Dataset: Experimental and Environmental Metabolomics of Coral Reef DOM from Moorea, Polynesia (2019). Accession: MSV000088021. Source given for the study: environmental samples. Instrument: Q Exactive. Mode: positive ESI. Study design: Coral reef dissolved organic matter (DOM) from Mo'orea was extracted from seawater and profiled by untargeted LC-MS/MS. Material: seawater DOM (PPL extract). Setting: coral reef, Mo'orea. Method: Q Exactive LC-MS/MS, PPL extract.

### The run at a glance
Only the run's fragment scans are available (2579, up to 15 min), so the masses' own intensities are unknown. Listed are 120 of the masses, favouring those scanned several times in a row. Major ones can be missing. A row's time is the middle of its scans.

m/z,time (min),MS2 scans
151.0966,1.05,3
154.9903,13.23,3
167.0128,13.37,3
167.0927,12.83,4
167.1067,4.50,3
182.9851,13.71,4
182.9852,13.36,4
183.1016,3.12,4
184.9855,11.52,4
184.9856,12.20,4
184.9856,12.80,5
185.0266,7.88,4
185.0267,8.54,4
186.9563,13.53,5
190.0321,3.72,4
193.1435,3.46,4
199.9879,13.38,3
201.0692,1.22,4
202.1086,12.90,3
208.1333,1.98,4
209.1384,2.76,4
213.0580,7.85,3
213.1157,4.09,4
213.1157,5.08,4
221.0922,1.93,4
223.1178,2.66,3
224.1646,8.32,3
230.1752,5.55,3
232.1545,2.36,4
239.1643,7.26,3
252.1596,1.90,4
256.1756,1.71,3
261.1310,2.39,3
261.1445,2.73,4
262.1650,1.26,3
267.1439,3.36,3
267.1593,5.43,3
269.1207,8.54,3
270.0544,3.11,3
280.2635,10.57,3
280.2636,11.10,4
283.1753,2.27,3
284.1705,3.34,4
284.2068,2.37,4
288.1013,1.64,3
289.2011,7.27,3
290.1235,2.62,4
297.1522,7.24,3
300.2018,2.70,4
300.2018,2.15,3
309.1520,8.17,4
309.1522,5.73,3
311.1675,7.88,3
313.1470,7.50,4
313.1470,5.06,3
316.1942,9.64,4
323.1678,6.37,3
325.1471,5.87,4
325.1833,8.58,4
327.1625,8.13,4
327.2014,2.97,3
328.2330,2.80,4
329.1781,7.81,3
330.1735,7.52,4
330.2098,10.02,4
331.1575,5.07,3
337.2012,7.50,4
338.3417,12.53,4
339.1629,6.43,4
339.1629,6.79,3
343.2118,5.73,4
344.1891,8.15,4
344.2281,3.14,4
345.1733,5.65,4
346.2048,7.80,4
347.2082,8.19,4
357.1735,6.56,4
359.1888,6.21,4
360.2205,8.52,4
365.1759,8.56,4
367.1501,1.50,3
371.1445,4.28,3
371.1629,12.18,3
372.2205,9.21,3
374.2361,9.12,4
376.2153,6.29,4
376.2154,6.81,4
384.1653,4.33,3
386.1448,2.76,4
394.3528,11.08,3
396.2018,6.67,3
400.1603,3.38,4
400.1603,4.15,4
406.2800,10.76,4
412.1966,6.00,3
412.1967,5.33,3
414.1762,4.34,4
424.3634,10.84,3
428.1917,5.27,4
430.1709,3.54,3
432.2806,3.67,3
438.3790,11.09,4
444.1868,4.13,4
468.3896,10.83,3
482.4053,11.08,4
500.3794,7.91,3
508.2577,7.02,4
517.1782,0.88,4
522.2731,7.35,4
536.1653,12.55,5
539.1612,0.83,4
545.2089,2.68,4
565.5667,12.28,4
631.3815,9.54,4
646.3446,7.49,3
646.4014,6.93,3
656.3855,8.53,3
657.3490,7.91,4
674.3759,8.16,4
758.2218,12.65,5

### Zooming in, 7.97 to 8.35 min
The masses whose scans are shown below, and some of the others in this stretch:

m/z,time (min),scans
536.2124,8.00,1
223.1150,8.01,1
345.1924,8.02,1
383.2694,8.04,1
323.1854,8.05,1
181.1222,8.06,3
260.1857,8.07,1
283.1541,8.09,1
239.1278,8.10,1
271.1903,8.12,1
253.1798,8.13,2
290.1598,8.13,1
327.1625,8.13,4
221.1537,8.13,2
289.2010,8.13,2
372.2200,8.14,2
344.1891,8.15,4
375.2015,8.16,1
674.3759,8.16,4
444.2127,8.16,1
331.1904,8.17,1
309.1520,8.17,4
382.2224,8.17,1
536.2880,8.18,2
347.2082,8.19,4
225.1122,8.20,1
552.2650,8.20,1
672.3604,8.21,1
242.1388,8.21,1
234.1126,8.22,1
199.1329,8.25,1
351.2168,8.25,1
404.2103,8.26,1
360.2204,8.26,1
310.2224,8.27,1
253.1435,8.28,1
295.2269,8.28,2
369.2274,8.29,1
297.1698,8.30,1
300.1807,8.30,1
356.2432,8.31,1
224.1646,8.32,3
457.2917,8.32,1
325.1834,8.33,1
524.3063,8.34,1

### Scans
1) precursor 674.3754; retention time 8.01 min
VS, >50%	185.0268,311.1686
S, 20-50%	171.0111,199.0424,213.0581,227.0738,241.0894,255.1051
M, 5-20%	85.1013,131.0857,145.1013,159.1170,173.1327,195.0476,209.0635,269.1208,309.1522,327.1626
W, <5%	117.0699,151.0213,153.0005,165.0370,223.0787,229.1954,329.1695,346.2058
Ion formula probably C34H60NO8S2+. Another ion of the same compound would help confirm this. (p = 0.74).
Annotated peaks:
- 85.1013 C6H13+
- 131.0857 C10H11+
- 145.1013 C11H13+
- 151.0213 C8H7OS+
- 159.1170 C12H15+
- 171.0111 C7H7O3S+
- 173.1327 C13H17+
- 185.0268 C8H9O3S+
- 195.0476 C10H11O2S+
- 199.0424 C9H11O3S+
- 209.0635 C11H13O2S+
- 213.0581 C10H13O3S+
- 227.0738 C11H15O3S+
- 241.0894 C12H17O3S+
- 255.1051 C13H19O3S+
- 269.1208 C14H21O3S+
- 309.1522 C17H25O3S+
- 311.1686 C17H27O3S+
- 327.1626 C17H27O4S+

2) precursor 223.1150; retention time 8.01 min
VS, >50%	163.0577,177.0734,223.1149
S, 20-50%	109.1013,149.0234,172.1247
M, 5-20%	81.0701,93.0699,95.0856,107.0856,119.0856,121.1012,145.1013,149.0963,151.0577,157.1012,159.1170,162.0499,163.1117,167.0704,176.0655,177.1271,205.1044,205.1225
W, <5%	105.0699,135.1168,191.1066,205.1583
C13H19OS+; most likely C13H18OS as [M+H]+. No structure assigned. (p = 0.87). Likely class: Thiophenols.
Annotated peaks:
- 81.0701 C6H9+
- 93.0699 C7H9+
- 95.0856 C7H11+
- 105.0699 C8H9+
- 107.0856 C8H11+
- 109.1013 C8H13+
- 119.0856 C9H11+
- 121.1012 C9H13+
- 135.1168 C10H15+ (loss of C3H4OS)
- 145.1013 C11H13+ (loss of C2H6OS)
- 149.0963 C10H13O+ (loss of C3H6S)
- 151.0577 C9H11S+ (loss of C4H8O)
- 157.1012 C12H13+
- 159.1170 C12H15+ (loss of CH4OS)
- 163.0577 C10H11S+ (loss of C3H8O)
- 163.1117 C11H15O+ (loss of C2H4S)
- 172.1247 C13H16+•
- 176.0655 C11H12S+•
- 177.0734 C11H13S+ (loss of C2H6O)
- 177.1271 C12H17O+ (loss of CH2S)
- 205.1044 C13H17S+ (loss of H2O)
- 223.1149 precursor

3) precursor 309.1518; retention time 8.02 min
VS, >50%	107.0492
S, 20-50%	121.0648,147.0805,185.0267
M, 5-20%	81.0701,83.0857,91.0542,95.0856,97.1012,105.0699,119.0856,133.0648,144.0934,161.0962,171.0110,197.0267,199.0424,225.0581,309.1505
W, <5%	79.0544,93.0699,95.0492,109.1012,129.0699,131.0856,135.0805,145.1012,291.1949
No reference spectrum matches. Tentative formulas, best first: C17H25O3S+ 0.86. Assuming C17H25O3S+: assigned ions: 225.0581 C11H13O3S+, 199.0424 C9H11O3S+, 197.0267 C9H9O3S+, 185.0267 C8H9O3S+, 171.0110 C7H7O3S+, 161.0962 C11H13O+, 147.0805 C10H11O+, 145.1012 C11H13+, 133.0648 C9H9O+, 131.0856 C10H11+, 121.0648 C8H9O+, 119.0856 C9H11+, 109.1012 C8H13+, 107.0492 C7H7O+, 105.0699 C8H9+, 97.1012 C7H13+, 95.0856 C7H11+, 93.0699 C7H9+, 91.0542 C7H7+, 83.0857 C6H11+, 81.0701 C6H9+.

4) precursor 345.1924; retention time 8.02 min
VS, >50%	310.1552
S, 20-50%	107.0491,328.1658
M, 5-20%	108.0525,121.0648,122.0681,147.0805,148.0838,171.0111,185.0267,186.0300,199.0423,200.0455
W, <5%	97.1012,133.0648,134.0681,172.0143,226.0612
Ion formula probably C17H30NO4S+. What was isolated is the M+1 isotope of that ion.

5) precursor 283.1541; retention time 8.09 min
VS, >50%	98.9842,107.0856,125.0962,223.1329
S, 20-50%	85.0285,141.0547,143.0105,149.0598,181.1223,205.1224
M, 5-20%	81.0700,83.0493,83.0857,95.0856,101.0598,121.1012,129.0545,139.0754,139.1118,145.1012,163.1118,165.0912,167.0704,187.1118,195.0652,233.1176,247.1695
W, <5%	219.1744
C15H23O5+; most likely C15H22O5 as [M+H]+. No structure assigned. (p = 0.87).
Annotated peaks:
- 81.0700 C6H9+
- 83.0493 C5H7O+
- 83.0857 C6H11+
- 85.0285 C4H5O2+
- 95.0856 C7H11+
- 101.0598 C5H9O2+
- 107.0856 C8H11+
- 121.1012 C9H13+
- 125.0962 C8H13O+
- 129.0545 C6H9O3+
- 139.0754 C8H11O2+
- 139.1118 C9H15O+
- 141.0547 C7H9O3+
- 145.1012 C11H13+
- 149.0598 C9H9O2+
- 163.1118 C11H15O+
- 165.0912 C10H13O2+
- 167.0704 C9H11O3+
- 181.1223 C11H17O2+
- 187.1118 C13H15O+
- 195.0652 C10H11O4+ (loss of C5H12O)
- 205.1224 C13H17O2+ (loss of C2H6O3)
- 223.1329 C13H19O3+ (loss of C2H4O2)
- 233.1176 C14H17O3+

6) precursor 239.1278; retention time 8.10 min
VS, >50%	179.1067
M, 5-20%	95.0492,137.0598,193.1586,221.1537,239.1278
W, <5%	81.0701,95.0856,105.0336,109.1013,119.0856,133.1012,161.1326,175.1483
C13H19O4+; most likely C13H18O4 as [M+H]+. No structure assigned. (p = 0.93).
Annotated peaks:
- 95.0492 C6H7O+
- 95.0856 C7H11+
- 119.0856 C9H11+
- 137.0598 C8H9O2+
- 179.1067 C11H15O2+ (loss of C2H4O2)
- 239.1278 precursor

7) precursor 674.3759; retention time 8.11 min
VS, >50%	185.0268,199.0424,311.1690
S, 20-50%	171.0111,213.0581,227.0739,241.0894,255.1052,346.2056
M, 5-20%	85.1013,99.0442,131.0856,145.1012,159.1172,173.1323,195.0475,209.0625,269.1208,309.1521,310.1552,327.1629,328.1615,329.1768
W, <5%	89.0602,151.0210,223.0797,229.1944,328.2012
Ion formula probably C34H60NO8S2+. Another ion of the same compound would help confirm this. (p = 0.58).
Annotated peaks:
- 85.1013 C6H13+
- 99.0442 C5H7O2+
- 131.0856 C10H11+
- 145.1012 C11H13+
- 151.0210 C8H7OS+
- 159.1172 C12H15+
- 171.0111 C7H7O3S+
- 173.1323 C13H17+
- 185.0268 C8H9O3S+
- 195.0475 C10H11O2S+
- 199.0424 C9H11O3S+
- 209.0625 C11H13O2S+
- 213.0581 C10H13O3S+
- 227.0739 C11H15O3S+
- 229.1944 C17H25+
- 241.0894 C12H17O3S+
- 255.1052 C13H19O3S+
- 269.1208 C14H21O3S+
- 309.1521 C17H25O3S+
- 327.1629 C17H27O4S+
- 328.1615 C13H30NO4S2+
- 329.1768 C23H23NO+•
- 346.2056 C17H32NO4S+

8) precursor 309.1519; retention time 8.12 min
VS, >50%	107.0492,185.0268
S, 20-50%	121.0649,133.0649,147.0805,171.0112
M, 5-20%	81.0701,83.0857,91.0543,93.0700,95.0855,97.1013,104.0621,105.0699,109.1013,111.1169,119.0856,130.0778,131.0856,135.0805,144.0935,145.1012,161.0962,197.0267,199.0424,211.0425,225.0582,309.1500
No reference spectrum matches. Tentative formulas, best first: C17H25O3S+ 0.88. Assuming C17H25O3S+: assigned product ions: 225.0582 C11H13O3S+, 211.0425 C10H11O3S+, 199.0424 C9H11O3S+, 197.0267 C9H9O3S+, 185.0268 C8H9O3S+, 171.0112 C7H7O3S+, 161.0962 C11H13O+, 147.0805 C10H11O+, 145.1012 C11H13+, 135.0805 C9H11O+, 133.0649 C9H9O+, 131.0856 C10H11+, 121.0649 C8H9O+, 119.0856 C9H11+, 111.1169 C8H15+, 109.1013 C8H13+, 107.0492 C7H7O+, 105.0699 C8H9+, 97.1013 C7H13+, 95.0855 C7H11+, 93.0700 C7H9+, 91.0543 C7H7+, 83.0857 C6H11+, 81.0701 C6H9+.

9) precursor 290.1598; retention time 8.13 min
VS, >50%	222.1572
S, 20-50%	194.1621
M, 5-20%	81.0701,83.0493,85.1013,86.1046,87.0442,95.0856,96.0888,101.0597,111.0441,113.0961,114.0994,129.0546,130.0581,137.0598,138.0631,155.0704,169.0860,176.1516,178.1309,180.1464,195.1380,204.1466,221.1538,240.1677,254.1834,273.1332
The ion is C13H24NO6+. This scan alone may not settle the call. Much of the strong signal is not assigned to this ion.

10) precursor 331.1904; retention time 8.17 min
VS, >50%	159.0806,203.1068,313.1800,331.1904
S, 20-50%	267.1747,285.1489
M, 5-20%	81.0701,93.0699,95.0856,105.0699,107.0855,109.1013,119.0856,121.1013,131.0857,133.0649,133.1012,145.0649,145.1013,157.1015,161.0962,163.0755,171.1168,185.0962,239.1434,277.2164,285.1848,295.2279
Likely 15-Hydroxy-7-oxodehydroabietic acid, CC(C)(O)c1ccc2c(c1)C(=O)CC1C(C)(C(=O)O)CCCC21C or a close isomer (C20H26O4, [M+H]+). (p = 0.73).
Ranked candidates for C20H26O4 [M+H]+:
- 15-Hydroxy-7-oxodehydroabietic acid, CC(C)(O)c1ccc2c(c1)C(=O)CC1C(C)(C(=O)O)CCCC21C (46%)
- CC(CO)c1ccc2c(c1)C(=O)CC1C(C)(C(=O)O)CCCC21C (in silico) (3%)
- other (51%)
Annotated peaks:
- 81.0701 C6H9+
- 93.0699 C7H9+
- 95.0856 C7H11+
- 105.0699 C8H9+
- 107.0855 C8H11+
- 109.1013 C8H13+
- 119.0856 C9H11+
- 121.1013 C9H13+
- 131.0857 C10H11+
- 133.0649 C9H9O+
- 133.1012 C10H13+
- 145.0649 C10H9O+
- 145.1013 C11H13+
- 157.1015 C12H13+
- 159.0806 C11H11O+
- 161.0962 C11H13O+
- 163.0755 C10H11O2+
- 171.1168 C13H15+
- 185.0962 C13H13O+
- 203.1068 C13H15O2+
- 239.1434 C17H19O+ (loss of C3H8O3)
- 267.1747 C19H23O+ (loss of CH2O2 + H2O)
- 285.1489 C18H21O3+ (loss of C2H6O)
- 285.1848 C19H25O2+ (loss of CH2O2)
- 313.1800 C20H25O3+ (loss of H2O)
- 331.1904 precursor

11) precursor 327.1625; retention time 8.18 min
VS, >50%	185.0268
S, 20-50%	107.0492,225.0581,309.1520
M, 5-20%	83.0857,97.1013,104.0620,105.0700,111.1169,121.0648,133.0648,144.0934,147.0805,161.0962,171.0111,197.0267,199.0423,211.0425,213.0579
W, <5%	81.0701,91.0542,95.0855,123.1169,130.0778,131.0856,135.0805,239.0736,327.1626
Ion formula probably C17H27O4S+. (p = 0.76).
Annotated peaks:
- 81.0701 C6H9+
- 83.0857 C6H11+
- 91.0542 C7H7+
- 97.1013 C7H13+
- 105.0700 C8H9+
- 107.0492 C7H7O+
- 111.1169 C8H15+
- 121.0648 C8H9O+
- 131.0856 C10H11+
- 133.0648 C9H9O+
- 144.0934 C11H12+•
- 147.0805 C10H11O+
- 161.0962 C11H13O+
- 171.0111 C7H7O3S+
- 185.0268 C8H9O3S+
- 197.0267 C9H9O3S+
- 199.0423 C9H11O3S+
- 211.0425 C10H11O3S+
- 213.0579 C10H13O3S+
- 225.0581 C11H13O3S+
- 309.1520 C17H25O3S+ (loss of H2O)
- 327.1626 precursor

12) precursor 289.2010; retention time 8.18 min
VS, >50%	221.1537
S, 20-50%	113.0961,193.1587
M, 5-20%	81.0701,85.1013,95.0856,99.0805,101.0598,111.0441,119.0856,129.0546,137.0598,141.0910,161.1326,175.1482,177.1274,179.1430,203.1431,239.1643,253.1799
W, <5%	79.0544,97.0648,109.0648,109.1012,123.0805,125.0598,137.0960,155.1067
C15H29O5+; most likely C15H28O5 as [M+H]+. No structure assigned. (p = 1.00).
Annotated peaks:
- 81.0701 C6H9+
- 85.1013 C6H13+
- 95.0856 C7H11+
- 97.0648 C6H9O+
- 99.0805 C6H11O+
- 101.0598 C5H9O2+
- 109.0648 C7H9O+
- 109.1012 C8H13+
- 111.0441 C6H7O2+
- 113.0961 C7H13O+
- 119.0856 C9H11+
- 123.0805 C8H11O+
- 125.0598 C7H9O2+
- 129.0546 C6H9O3+
- 137.0598 C8H9O2+
- 141.0910 C8H13O2+
- 155.1067 C9H15O2+
- 161.1326 C12H17+
- 175.1482 C13H19+
- 177.1274 C12H17O+
- 179.1430 C12H19O+
- 193.1587 C13H21O+
- 203.1431 C14H19O+
- 221.1537 C14H21O2+
- 239.1643 C14H23O3+
- 253.1799 C15H25O3+ (loss of 2 H2O)

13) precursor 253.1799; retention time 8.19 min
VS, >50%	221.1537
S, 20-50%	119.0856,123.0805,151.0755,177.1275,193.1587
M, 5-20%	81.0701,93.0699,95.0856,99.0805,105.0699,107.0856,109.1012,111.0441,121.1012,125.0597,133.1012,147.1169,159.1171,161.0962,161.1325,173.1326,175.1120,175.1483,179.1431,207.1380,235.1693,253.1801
Elutes with scan 12, and together they fit one molecule, C15H28O5, as [M+H]+ there and [M+H-2H2O]+ here. The ion is then C15H25O3+.
Annotated peaks:
- 81.0701 C6H9+
- 93.0699 C7H9+
- 95.0856 C7H11+
- 99.0805 C6H11O+
- 105.0699 C8H9+
- 107.0856 C8H11+
- 109.1012 C8H13+
- 111.0441 C6H7O2+
- 119.0856 C9H11+
- 121.1012 C9H13+
- 123.0805 C8H11O+
- 125.0597 C7H9O2+
- 133.1012 C10H13+
- 147.1169 C11H15+
- 151.0755 C9H11O2+
- 159.1171 C12H15+
- 161.1325 C12H17+ (loss of C3H8O3)
- 173.1326 C13H17+
- 175.1120 C12H15O+
- 175.1483 C13H19+ (loss of C2H6O3)
- 177.1275 C12H17O+ (loss of C3H8O2)
- 179.1431 C12H19O+ (loss of C3H6O2)
- 193.1587 C13H21O+ (loss of C2H4O2)
- 207.1380 C13H19O2+ (loss of C2H6O)
- 221.1537 C14H21O2+ (loss of CH4O)
- 235.1693 C15H23O2+ (loss of H2O)
- 253.1801 precursor

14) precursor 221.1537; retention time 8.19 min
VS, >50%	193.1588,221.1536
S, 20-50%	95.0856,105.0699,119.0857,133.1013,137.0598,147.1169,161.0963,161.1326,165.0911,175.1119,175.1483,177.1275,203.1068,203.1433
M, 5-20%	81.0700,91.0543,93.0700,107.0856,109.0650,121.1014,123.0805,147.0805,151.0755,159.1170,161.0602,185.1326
The ion is C14H21O2+. (p = 1.00).
Annotated peaks:
- 81.0700 C6H9+
- 91.0543 C7H7+
- 93.0700 C7H9+
- 95.0856 C7H11+
- 105.0699 C8H9+
- 107.0856 C8H11+
- 109.0650 C7H9O+
- 119.0857 C9H11+
- 121.1014 C9H13+
- 123.0805 C8H11O+ (loss of C6H10O)
- 133.1013 C10H13+ (loss of C4H8O2)
- 137.0598 C8H9O2+ (loss of C6H12)
- 147.0805 C10H11O+ (loss of C4H10O)
- 147.1169 C11H15+ (loss of C3H6O2)
- 151.0755 C9H11O2+ (loss of C5H10)
- 159.1170 C12H15+ (loss of C2H6O2)
- 161.0963 C11H13O+ (loss of C3H8O)
- 161.1326 C12H17+ (loss of C2H4O2)
- 165.0911 C10H13O2+ (loss of C4H8)
- 175.1119 C12H15O+ (loss of C2H6O)
- 175.1483 C13H19+ (loss of CH2O2)
- 177.1275 C12H17O+ (loss of C2H4O)
- 185.1326 C14H17+ (loss of 2 H2O)
- 193.1588 C13H21O+ (loss of CO)
- 203.1433 C14H19O+ (loss of H2O)
- 221.1536 precursor

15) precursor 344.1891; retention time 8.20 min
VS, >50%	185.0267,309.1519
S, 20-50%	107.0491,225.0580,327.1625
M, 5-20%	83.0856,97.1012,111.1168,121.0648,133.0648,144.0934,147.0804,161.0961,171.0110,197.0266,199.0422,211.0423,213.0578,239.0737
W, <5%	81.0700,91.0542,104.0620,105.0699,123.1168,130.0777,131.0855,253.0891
Ion formula probably C17H30NO4S+. (p = 0.88).
Annotated peaks:
- 83.0856 C6H11+
- 97.1012 C7H13+
- 107.0491 C7H7O+
- 111.1168 C8H15+
- 121.0648 C8H9O+
- 123.1168 C9H15+
- 131.0855 C10H11+
- 133.0648 C9H9O+
- 147.0804 C10H11O+
- 161.0961 C11H13O+
- 171.0110 C7H7O3S+
- 185.0267 C8H9O3S+
- 199.0422 C9H11O3S+
- 213.0578 C10H13O3S+
- 309.1519 C17H25O3S+ (loss of H2O + NH3)
- 327.1625 C17H27O4S+ (loss of NH3)

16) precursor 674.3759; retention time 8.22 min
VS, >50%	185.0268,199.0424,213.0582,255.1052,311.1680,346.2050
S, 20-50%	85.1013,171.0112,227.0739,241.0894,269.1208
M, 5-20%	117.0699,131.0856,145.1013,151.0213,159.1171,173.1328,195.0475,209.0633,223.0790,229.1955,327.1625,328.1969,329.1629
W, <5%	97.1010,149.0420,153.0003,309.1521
Ion formula probably C34H60NO8S2+. Another ion of the same compound would help confirm this. (p = 0.63).
Annotated peaks:
- 85.1013 C6H13+
- 117.0699 C9H9+
- 131.0856 C10H11+
- 145.1013 C11H13+
- 151.0213 C8H7OS+
- 153.0003 C7H5O2S+
- 159.1171 C12H15+
- 171.0112 C7H7O3S+
- 173.1328 C13H17+
- 185.0268 C8H9O3S+
- 195.0475 C10H11O2S+
- 199.0424 C9H11O3S+
- 209.0633 C11H13O2S+
- 213.0582 C10H13O3S+
- 223.0790 C12H15O2S+
- 227.0739 C11H15O3S+
- 229.1955 C17H25+
- 241.0894 C12H17O3S+
- 255.1052 C13H19O3S+
- 269.1208 C14H21O3S+
- 309.1521 C17H25O3S+
- 311.1680 C17H27O3S+
- 327.1625 C17H27O4S+
- 328.1969 C13H30NO8+
- 329.1629 C13H29O7S+
- 346.2050 C17H32NO4S+

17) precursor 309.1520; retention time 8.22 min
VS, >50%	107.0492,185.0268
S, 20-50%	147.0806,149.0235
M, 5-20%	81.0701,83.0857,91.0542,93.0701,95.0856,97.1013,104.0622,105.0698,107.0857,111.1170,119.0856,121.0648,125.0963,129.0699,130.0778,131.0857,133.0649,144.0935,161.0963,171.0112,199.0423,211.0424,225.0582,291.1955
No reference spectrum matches. Tentative formulas, best first: C17H25O3S+ 0.89. Assuming C17H25O3S+: assigned product ions: 225.0582 C11H13O3S+, 211.0424 C10H11O3S+, 199.0423 C9H11O3S+, 185.0268 C8H9O3S+, 171.0112 C7H7O3S+, 161.0963 C11H13O+, 149.0235 C8H5O3+, 147.0806 C10H11O+, 133.0649 C9H9O+, 131.0857 C10H11+, 129.0699 C10H9+, 125.0963 C8H13O+, 121.0648 C8H9O+, 119.0856 C9H11+, 111.1170 C8H15+, 107.0857 C8H11+, 107.0492 C7H7O+, 105.0698 C8H9+, 97.1013 C7H13+, 95.0856 C7H11+, 93.0701 C7H9+, 91.0542 C7H7+, 83.0857 C6H11+, 81.0701 C6H9+.

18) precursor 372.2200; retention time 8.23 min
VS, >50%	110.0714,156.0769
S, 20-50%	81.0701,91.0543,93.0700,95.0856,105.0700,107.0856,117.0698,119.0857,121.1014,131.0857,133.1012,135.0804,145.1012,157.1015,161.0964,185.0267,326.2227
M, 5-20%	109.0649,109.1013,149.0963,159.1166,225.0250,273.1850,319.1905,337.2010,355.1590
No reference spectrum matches. Formula: undetermined. Low-mass fragments fit 159.1166 C12H15+, 157.1015 C12H13+, 156.0769 C6H10N3O2+, 149.0963 C10H13O+, 145.1012 C11H13+, 135.0804 C9H11O+, 133.1012 C10H13+, 131.0857 C10H11+, 121.1014 C9H13+, 119.0857 C9H11+, 117.0698 C9H9+, 110.0714 C5H8N3+, 109.1013 C8H13+, 109.0649 C7H9O+, 107.0856 C8H11+, 105.0700 C8H9+, 95.0856 C7H11+, 93.0700 C7H9+, 91.0543 C7H7+, 81.0701 C6H9+. Often a marker: 110.0714 (histidine immonium), 91.0543 (benzyl or tropylium); isomers are possible.

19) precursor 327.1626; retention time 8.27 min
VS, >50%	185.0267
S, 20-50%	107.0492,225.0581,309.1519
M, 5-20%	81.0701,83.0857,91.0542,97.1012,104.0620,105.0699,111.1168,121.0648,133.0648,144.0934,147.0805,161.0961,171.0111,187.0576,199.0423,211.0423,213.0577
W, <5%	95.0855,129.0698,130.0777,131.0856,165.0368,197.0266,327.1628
Ion formula probably C17H27O4S+. (p = 0.76).
Annotated peaks:
- 81.0701 C6H9+
- 83.0857 C6H11+
- 91.0542 C7H7+
- 95.0855 C7H11+
- 97.1012 C7H13+
- 105.0699 C8H9+
- 107.0492 C7H7O+
- 111.1168 C8H15+
- 121.0648 C8H9O+
- 129.0698 C10H9+
- 131.0856 C10H11+
- 133.0648 C9H9O+
- 144.0934 C11H12+•
- 147.0805 C10H11O+
- 161.0961 C11H13O+
- 165.0368 C9H9OS+
- 171.0111 C7H7O3S+
- 185.0267 C8H9O3S+
- 197.0266 C9H9O3S+
- 199.0423 C9H11O3S+
- 211.0423 C10H11O3S+
- 213.0577 C10H13O3S+
- 225.0581 C11H13O3S+
- 309.1519 C17H25O3S+ (loss of H2O)
- 327.1628 precursor

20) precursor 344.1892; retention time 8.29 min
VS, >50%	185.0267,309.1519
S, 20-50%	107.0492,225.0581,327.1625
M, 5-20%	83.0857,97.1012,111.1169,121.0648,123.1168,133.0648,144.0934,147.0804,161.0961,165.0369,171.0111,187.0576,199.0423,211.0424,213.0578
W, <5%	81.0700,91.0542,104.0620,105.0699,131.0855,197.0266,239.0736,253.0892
Ion formula probably C17H30NO4S+. (p = 0.88).
Annotated peaks:
- 81.0700 C6H9+
- 83.0857 C6H11+
- 91.0542 C7H7+
- 97.1012 C7H13+
- 105.0699 C8H9+
- 107.0492 C7H7O+
- 111.1169 C8H15+
- 121.0648 C8H9O+
- 123.1168 C9H15+
- 133.0648 C9H9O+
- 147.0804 C10H11O+
- 161.0961 C11H13O+
- 165.0369 C9H9OS+
- 171.0111 C7H7O3S+
- 185.0267 C8H9O3S+
- 187.0576 C12H11S+
- 199.0423 C9H11O3S+
- 213.0578 C10H13O3S+
- 309.1519 C17H25O3S+ (loss of H2O + NH3)
- 327.1625 C17H27O4S+ (loss of NH3)

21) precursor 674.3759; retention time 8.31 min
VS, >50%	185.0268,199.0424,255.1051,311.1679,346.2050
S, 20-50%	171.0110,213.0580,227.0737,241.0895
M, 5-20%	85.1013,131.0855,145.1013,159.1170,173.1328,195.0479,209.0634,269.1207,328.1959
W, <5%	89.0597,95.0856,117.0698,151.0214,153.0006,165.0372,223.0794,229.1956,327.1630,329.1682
Ion formula probably C34H60NO8S2+. Another ion of the same compound would help confirm this. (p = 0.65).
Annotated peaks:
- 85.1013 C6H13+
- 131.0855 C10H11+
- 145.1013 C11H13+
- 159.1170 C12H15+
- 171.0110 C7H7O3S+
- 173.1328 C13H17+
- 185.0268 C8H9O3S+
- 195.0479 C10H11O2S+
- 199.0424 C9H11O3S+
- 209.0634 C11H13O2S+
- 213.0580 C10H13O3S+
- 223.0794 C12H15O2S+
- 227.0737 C11H15O3S+
- 229.1956 C17H25+
- 241.0895 C12H17O3S+
- 255.1051 C13H19O3S+
- 269.1207 C14H21O3S+
- 311.1679 C17H27O3S+
- 327.1630 C17H27O4S+
- 328.1959 C13H30NO8+
- 346.2050 C17H32NO4S+

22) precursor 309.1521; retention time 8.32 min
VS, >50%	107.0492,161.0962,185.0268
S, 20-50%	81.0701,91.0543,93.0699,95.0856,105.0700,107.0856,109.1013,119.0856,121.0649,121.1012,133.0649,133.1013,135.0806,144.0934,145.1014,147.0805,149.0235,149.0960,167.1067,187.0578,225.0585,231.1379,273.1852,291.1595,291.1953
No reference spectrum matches. Tentative formulas, best first: C17H25O3S+ 0.54. Assuming C17H25O3S+: assigned product ions: 231.1379 C15H19O2+, 225.0585 C11H13O3S+, 185.0268 C8H9O3S+, 167.1067 C10H15O2+, 161.0962 C11H13O+, 149.0960 C10H13O+, 149.0235 C8H5O3+, 147.0805 C10H11O+, 145.1014 C11H13+, 135.0806 C9H11O+, 133.1013 C10H13+, 133.0649 C9H9O+, 121.1012 C9H13+, 121.0649 C8H9O+, 119.0856 C9H11+, 109.1013 C8H13+, 107.0856 C8H11+, 107.0492 C7H7O+, 105.0700 C8H9+, 95.0856 C7H11+, 93.0699 C7H9+, 91.0543 C7H7+, 81.0701 C6H9+.

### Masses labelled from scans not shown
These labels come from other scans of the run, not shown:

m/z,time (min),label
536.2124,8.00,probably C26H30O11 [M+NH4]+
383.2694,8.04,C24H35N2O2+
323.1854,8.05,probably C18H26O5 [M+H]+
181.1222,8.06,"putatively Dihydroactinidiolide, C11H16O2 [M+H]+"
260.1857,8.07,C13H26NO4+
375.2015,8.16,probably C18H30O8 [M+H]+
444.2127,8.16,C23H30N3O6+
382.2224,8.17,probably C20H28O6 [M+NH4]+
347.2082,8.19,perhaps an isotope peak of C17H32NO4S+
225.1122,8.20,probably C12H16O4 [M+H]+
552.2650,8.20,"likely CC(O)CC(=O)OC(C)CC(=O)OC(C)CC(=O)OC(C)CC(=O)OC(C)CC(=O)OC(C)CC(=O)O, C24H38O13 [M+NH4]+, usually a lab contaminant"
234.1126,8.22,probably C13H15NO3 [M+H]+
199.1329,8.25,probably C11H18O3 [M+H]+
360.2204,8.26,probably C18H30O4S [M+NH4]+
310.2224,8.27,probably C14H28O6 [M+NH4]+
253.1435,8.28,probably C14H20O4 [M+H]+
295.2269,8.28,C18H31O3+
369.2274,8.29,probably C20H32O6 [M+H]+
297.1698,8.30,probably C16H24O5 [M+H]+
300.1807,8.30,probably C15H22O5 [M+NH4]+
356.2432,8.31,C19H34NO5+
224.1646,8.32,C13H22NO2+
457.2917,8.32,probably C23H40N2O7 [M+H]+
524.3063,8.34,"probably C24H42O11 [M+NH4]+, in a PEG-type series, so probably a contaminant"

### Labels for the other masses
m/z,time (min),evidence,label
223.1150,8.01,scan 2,probably C13H18OS [M+H]+
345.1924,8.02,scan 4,perhaps an isotope peak of C17H30NO4S+
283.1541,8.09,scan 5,probably C15H22O5 [M+H]+
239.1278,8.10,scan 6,probably C13H18O4 [M+H]+
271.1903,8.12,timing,probably [M+H-H2O]+ of the molecule that gives 289.2010 (C15H28O5)
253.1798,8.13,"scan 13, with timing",probably [M+H-2H2O]+ of the molecule that gives 289.2010 (C15H28O5)
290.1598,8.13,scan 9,probably C13H24NO6+ (the spectrum may be mixed)
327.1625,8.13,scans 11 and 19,tentatively C17H27O4S+
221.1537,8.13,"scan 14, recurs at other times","C14H21O2+ (perhaps background, or a peak's tail)"
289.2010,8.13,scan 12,probably C15H28O5 [M+H]+
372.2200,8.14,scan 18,unknown
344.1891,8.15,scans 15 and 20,tentatively C17H30NO4S+
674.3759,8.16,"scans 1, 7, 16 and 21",tentatively C34H60NO8S2+
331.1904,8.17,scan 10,"likely 15-Hydroxy-7-oxodehydroabietic acid or an isomer, C20H26O4 [M+H]+"
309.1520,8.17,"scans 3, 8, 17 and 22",unknown
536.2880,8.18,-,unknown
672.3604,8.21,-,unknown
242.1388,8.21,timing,probably [M+NH4]+ of the molecule that gives 225.1122 (C12H16O4)
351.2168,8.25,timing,probably [M+H-H2O]+ of the molecule that gives 369.2274 (C20H32O6)
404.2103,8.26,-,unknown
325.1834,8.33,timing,probably [M+H-H2O]+ of the molecule that gives 360.2204 (C18H30O4S)

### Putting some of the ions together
- At 8.13 min, 3 masses probably come from one molecule, C15H28O5: 289.2010 [M+H]+, 271.1903 [M+H-H2O]+ and 253.1798 [M+H-2H2O]+.
- At 8.20 min, 2 masses probably come from one molecule, C12H16O4: 225.1122 [M+H]+ and 242.1388 [M+NH4]+.
- At 8.26 min, 2 masses probably come from one molecule, C18H30O4S: 360.2204 [M+NH4]+ and 325.1834 [M+H-H2O]+.
- At 8.29 min, 2 masses probably come from one molecule, C20H32O6: 369.2274 [M+H]+ and 351.2168 [M+H-H2O]+.